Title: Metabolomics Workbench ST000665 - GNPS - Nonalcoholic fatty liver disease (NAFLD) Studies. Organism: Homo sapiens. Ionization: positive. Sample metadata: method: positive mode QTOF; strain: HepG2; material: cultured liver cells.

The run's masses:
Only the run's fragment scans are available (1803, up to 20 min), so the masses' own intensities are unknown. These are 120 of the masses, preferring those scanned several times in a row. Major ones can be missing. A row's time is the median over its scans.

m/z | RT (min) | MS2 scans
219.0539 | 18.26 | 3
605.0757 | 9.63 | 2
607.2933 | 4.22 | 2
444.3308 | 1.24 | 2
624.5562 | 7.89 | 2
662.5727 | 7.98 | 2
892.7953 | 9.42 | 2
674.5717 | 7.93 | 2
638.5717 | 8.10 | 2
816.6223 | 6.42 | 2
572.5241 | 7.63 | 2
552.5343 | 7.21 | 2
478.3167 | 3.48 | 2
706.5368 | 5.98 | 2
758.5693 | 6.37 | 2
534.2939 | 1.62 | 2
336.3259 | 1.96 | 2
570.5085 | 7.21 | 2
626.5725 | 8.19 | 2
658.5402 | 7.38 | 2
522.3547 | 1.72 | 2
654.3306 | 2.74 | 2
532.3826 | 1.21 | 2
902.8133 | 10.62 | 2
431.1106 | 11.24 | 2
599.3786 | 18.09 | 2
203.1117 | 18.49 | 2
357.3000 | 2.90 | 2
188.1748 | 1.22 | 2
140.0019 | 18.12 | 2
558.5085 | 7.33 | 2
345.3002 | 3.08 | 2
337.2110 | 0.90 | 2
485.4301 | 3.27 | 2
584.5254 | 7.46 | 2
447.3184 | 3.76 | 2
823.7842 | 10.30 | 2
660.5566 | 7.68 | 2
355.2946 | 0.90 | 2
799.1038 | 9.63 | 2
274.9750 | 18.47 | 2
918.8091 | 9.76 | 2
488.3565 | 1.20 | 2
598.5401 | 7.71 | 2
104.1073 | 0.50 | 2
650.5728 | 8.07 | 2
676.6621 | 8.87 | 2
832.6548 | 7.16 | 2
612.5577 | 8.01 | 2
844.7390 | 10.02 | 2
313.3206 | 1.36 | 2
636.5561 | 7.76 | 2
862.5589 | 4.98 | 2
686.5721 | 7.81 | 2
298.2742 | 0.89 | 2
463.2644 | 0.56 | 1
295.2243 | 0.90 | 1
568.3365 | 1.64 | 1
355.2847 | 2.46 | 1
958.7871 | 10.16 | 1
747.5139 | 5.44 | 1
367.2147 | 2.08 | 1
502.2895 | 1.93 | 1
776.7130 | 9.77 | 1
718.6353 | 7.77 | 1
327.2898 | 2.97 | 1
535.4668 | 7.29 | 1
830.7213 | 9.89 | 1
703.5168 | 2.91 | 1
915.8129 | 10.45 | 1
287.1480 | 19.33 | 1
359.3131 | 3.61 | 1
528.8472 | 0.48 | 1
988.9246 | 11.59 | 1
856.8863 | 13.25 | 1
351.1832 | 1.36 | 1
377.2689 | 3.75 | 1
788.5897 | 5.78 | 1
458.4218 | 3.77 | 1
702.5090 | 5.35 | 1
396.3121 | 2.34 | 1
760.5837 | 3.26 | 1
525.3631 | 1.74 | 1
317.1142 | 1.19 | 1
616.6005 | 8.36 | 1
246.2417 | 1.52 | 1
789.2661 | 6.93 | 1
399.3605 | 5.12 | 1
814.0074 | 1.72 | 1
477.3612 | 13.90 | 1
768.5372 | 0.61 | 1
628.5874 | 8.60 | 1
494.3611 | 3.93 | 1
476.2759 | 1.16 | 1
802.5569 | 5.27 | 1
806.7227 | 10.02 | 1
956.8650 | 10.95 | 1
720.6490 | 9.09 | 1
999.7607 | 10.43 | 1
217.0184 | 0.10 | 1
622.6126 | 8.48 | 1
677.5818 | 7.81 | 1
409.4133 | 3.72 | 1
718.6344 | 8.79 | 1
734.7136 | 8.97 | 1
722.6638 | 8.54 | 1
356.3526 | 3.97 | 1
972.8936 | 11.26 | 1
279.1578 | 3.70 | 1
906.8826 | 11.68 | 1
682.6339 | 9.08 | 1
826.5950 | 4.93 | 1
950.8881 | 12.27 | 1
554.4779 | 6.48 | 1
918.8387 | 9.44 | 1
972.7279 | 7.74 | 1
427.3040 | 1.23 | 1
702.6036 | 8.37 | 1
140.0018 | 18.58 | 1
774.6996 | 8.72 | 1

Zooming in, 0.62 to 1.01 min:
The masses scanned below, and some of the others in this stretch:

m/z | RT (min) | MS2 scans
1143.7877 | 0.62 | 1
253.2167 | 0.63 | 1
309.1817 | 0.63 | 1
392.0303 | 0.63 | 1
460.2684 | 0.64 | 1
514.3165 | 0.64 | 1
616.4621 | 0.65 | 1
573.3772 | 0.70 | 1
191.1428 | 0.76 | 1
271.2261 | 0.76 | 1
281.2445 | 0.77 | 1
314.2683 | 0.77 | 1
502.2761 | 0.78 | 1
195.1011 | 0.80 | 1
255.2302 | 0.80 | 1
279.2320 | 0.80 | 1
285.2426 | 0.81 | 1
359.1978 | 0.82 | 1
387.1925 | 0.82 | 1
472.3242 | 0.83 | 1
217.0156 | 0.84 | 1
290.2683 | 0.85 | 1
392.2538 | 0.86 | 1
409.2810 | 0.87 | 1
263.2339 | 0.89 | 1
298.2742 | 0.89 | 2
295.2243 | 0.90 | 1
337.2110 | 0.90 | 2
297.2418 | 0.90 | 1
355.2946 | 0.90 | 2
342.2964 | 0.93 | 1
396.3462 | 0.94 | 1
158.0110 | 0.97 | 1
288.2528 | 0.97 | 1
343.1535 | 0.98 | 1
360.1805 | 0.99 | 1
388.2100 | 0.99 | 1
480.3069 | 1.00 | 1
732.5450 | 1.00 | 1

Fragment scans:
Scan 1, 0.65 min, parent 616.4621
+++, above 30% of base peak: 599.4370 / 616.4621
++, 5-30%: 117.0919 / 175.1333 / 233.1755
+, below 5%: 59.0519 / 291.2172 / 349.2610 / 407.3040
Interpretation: Tentatively PPG (10), CC(O)COC(C)COC(C)COC(C)COC(C)COC(C)COC(C)COC(C)COC(C)COC(C)CO (C30H62O11, [M+NH4]+). (p = 0.67). Likely class: Organooxygen compounds.
Chance of each structure for C30H62O11 [M+NH4]+: PPG (10), CC(O)COC(C)COC(C)COC(C)COC(C)COC(C)COC(C)COC(C)COC(C)COC(C)CO, p=0.67; CC(O)COC(C)COC(C)COC(C)COC(C)COCC(C)OCC(C)OCC(C)OCC(C)OCC(C)O, p=0.11; none of these, p=0.22
Fragment ions: 117.0919 C6H13O2+; 175.1333 C9H19O3+; 233.1755 C12H25O4+; 291.2172 C15H31O5+; 599.4370 C30H63O11+; 616.4621 C30H66NO11+ (precursor)

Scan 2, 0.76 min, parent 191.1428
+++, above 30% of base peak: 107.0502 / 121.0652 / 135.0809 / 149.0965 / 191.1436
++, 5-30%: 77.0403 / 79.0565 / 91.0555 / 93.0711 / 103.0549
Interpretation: Likely formula C13H18O ([M+H]+, ion C13H19O+). (p = 0.86).
Fragment ions: 91.0555 C7H7+; 93.0711 C7H9+; 103.0549 C8H7+; 107.0502 C7H7O+; 121.0652 C8H9O+; 135.0809 C9H11O+; 149.0965 C10H13O+; 191.1436 C13H19O+ (precursor)

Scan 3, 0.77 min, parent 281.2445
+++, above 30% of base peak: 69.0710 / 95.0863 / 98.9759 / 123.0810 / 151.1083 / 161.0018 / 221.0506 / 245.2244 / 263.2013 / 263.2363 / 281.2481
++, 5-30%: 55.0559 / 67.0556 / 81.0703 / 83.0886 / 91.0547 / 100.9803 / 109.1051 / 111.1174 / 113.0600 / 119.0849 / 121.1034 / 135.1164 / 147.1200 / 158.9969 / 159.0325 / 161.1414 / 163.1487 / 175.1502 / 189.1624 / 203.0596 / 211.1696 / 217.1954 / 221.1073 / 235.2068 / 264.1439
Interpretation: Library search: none. No confident formula. Losses from the precursor: 2 H2O to 245.2244. Low-mass fragments fit 81.0703 C6H9+, 69.0710 C5H9+.

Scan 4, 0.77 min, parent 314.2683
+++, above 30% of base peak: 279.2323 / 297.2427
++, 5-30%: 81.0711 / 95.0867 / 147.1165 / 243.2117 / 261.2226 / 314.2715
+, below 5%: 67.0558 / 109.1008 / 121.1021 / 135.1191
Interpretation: Ion formula C18H36NO3+; adduct and structure open. (p = 0.92).
Fragment ions: 81.0711 C6H9+; 95.0867 C7H11+; 121.1021 C9H13+; 147.1165 C11H15+; 243.2117 C18H27+; 261.2226 C18H29O+; 279.2323 C18H31O2+; 297.2427 C18H33O3+; 314.2715 C18H36NO3+ (precursor)

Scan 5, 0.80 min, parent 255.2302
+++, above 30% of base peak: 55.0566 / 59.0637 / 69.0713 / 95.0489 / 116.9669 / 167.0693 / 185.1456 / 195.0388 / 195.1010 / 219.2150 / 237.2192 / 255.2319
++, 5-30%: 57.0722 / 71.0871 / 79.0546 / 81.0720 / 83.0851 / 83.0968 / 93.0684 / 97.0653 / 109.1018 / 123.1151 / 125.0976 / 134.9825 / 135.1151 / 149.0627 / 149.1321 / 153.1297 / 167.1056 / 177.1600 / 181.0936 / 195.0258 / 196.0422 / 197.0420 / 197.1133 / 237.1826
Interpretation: Ion formula C16H31O2+; adduct and structure open. This scan alone may not settle the call. Much of the strong signal is not assigned to this ion.

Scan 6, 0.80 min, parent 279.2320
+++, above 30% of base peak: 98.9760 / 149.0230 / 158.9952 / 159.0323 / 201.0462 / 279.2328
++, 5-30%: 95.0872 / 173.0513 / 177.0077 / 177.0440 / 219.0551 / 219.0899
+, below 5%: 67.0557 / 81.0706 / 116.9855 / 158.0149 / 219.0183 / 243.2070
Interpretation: Tentative composition C18H31O2+. Possibly formed in the source. Much of the strong signal is not assigned to this ion.

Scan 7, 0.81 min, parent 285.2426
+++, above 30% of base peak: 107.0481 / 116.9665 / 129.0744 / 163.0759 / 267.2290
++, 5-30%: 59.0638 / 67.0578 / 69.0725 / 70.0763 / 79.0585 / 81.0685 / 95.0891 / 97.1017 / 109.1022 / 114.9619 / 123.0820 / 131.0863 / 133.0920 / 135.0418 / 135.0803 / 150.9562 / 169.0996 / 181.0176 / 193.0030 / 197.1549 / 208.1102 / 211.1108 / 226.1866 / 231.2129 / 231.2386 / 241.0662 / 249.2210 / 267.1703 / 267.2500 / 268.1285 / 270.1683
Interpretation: Tentative composition C17H33O3+.

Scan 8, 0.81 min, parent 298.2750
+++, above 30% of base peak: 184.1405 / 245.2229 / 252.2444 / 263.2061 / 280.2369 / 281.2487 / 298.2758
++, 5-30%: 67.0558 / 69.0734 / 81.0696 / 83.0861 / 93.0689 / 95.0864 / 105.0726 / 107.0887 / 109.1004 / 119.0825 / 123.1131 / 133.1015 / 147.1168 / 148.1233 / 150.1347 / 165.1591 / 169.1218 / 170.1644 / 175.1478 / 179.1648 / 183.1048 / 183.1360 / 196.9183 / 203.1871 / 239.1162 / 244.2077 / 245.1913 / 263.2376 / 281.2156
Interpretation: Tentative composition C18H36NO2+.

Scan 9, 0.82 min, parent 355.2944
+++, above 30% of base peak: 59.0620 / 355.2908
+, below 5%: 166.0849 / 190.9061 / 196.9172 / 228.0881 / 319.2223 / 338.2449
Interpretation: Tentative composition C20H39N2O3+. Another ion of the same compound would help confirm this.

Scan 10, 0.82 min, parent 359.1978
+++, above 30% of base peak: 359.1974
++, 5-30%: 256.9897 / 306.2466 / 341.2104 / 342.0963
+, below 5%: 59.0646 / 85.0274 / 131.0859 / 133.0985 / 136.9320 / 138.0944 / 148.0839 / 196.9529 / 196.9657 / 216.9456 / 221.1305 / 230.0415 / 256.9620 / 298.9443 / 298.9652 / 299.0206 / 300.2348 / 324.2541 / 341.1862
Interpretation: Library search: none. No confident formula. Losses from the precursor: H2O to 341.1862. Low-mass fragments fit 131.0859 C10H11+.

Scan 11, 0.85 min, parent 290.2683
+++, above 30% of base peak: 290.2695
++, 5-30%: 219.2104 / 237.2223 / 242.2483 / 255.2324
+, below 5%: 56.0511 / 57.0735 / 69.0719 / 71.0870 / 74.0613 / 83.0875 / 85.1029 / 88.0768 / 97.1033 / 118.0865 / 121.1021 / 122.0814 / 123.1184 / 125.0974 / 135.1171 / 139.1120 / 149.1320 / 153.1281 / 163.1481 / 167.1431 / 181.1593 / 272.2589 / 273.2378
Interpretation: Ion formula C16H36NO3+; adduct and structure open. (p = 1.00).
Fragment ions: 121.1021 C9H13+; 135.1171 C10H15+; 149.1320 C11H17+; 219.2104 C16H27+; 237.2223 C16H29O+; 242.2483 C15H32NO+; 255.2324 C16H31O2+; 272.2589 C16H34NO2+; 290.2695 C16H36NO3+ (precursor)

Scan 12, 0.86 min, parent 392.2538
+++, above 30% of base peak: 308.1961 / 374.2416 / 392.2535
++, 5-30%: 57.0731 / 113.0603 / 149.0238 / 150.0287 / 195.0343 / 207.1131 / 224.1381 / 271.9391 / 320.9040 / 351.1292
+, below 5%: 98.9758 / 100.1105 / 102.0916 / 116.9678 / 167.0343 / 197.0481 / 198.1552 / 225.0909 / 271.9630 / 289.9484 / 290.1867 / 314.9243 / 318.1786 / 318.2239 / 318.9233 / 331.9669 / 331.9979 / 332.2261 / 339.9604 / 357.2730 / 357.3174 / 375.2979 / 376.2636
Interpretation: Ion formula C21H34N3O4+; adduct and structure open. This scan alone may not settle the call.

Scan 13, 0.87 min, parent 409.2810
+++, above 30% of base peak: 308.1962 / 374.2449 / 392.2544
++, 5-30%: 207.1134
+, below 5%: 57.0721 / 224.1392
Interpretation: Tentative composition C21H37N4O4+. (p = 0.89).
Fragment ions: 207.1134 C11H15N2O2+; 308.1962 C16H26N3O3+; 374.2449 C21H32N3O3+; 392.2544 C21H34N3O4+

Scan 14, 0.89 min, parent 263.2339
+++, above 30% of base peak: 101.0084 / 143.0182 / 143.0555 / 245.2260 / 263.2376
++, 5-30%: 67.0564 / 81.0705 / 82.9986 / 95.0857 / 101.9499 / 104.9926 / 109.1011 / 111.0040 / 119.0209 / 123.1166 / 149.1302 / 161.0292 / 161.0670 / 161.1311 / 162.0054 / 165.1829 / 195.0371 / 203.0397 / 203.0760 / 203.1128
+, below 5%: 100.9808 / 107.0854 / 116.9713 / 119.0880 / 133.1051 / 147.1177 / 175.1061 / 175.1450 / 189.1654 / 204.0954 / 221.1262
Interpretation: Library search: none. No confident formula.

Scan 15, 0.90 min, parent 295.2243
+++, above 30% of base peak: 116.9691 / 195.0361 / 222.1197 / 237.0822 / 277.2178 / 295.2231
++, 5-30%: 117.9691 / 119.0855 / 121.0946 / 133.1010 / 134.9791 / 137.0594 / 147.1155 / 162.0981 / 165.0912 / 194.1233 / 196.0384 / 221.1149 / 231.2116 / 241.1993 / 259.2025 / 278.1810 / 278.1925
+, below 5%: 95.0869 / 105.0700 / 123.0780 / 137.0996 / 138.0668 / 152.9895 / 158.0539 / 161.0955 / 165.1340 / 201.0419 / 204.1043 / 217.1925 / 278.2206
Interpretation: Ion formula C16H32NaO3+; adduct and structure open. Another ion of the same compound would help confirm this. Much of the strong signal is not assigned to this ion.

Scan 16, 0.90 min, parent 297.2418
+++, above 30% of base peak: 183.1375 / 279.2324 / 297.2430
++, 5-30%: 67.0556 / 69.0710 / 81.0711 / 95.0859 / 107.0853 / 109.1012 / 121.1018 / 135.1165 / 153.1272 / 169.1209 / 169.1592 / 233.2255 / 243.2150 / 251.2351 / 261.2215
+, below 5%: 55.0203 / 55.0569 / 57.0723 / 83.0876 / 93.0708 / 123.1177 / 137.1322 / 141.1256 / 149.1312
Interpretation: Likely formula C18H32O3 ([M+H]+, ion C18H33O3+). (p = 0.82).
Fragment ions: 69.0710 C5H9+; 81.0711 C6H9+; 93.0708 C7H9+; 95.0859 C7H11+; 107.0853 C8H11+; 109.1012 C8H13+; 121.1018 C9H13+; 123.1177 C9H15+; 135.1165 C10H15+; 153.1272 C10H17O+; 169.1592 C11H21O+; 183.1375 C11H19O2+; 233.2255 C17H29+; 261.2215 C18H29O+; 279.2324 C18H31O2+; 297.2430 C18H33O3+ (precursor)

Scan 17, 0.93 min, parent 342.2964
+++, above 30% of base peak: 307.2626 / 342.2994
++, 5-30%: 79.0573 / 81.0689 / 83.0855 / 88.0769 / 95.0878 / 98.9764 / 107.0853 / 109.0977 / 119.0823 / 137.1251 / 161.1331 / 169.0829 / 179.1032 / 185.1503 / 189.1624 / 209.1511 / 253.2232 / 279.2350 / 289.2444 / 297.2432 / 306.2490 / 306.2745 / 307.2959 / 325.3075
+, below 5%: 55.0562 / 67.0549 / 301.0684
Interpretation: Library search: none. No confident formula. Losses from the precursor: 2 H2O to 306.2745. Low-mass fragments fit 107.0853 C8H11+, 88.0769 C4H10NO+, 83.0855 C6H11+.

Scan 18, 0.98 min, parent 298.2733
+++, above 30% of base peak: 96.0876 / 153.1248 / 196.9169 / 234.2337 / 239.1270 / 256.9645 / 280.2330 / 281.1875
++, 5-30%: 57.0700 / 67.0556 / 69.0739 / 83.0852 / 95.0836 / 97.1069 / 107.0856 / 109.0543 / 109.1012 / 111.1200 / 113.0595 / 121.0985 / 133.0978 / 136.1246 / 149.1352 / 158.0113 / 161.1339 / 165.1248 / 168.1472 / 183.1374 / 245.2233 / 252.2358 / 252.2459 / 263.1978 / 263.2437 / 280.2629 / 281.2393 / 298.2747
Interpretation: Ion formula C18H36NO2+; adduct and structure open. Much of the strong signal is not assigned to this ion.

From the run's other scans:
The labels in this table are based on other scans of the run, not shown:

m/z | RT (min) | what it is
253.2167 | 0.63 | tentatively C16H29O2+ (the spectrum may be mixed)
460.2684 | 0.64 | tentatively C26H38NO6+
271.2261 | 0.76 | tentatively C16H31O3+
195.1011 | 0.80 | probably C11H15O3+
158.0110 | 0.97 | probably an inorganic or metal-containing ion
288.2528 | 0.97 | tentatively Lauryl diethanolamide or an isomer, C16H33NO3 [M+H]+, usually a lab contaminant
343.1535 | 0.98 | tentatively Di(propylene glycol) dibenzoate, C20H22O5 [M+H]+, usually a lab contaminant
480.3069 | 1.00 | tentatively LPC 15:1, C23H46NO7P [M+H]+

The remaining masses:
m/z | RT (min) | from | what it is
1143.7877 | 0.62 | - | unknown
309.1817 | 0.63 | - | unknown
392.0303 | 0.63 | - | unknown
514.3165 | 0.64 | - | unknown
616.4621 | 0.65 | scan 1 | tentatively PPG (10), C30H62O11 [M+NH4]+, usually a lab contaminant
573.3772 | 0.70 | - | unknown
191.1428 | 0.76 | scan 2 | probably C13H18O [M+H]+
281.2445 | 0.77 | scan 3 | unknown
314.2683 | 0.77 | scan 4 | C18H36NO3+
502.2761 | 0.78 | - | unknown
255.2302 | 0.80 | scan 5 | probably C16H31O2+ (the spectrum may be mixed)
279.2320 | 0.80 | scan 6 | tentatively C18H31O2+ (the spectrum may be mixed)
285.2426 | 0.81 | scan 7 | tentatively C17H33O3+
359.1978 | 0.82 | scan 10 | unknown
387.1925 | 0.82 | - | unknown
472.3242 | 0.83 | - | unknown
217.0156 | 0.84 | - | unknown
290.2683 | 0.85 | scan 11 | C16H36NO3+
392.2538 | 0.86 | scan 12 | probably C21H34N3O4+
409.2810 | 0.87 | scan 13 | tentatively C21H37N4O4+
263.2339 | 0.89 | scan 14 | unknown
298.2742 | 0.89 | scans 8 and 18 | tentatively C18H36NO2+
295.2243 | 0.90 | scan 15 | probably C16H32NaO3+ (the spectrum may be mixed)
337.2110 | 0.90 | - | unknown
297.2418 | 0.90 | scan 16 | probably C18H32O3 [M+H]+
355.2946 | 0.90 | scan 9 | tentatively C20H39N2O3+
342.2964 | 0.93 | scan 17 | unknown
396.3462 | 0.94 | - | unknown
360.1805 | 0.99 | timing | probably [M+NH4]+ of the molecule that gives 343.1535 (tentatively Di(propylene glycol) dibenzoate), usually a lab contaminant
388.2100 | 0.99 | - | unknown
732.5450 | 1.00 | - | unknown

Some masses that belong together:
- At 0.98 min, 2 masses probably come from one molecule, tentatively Di(propylene glycol) dibenzoate (C20H22O5), usually a lab contaminant: 343.1535 [M+H]+ and 360.1805 [M+NH4]+.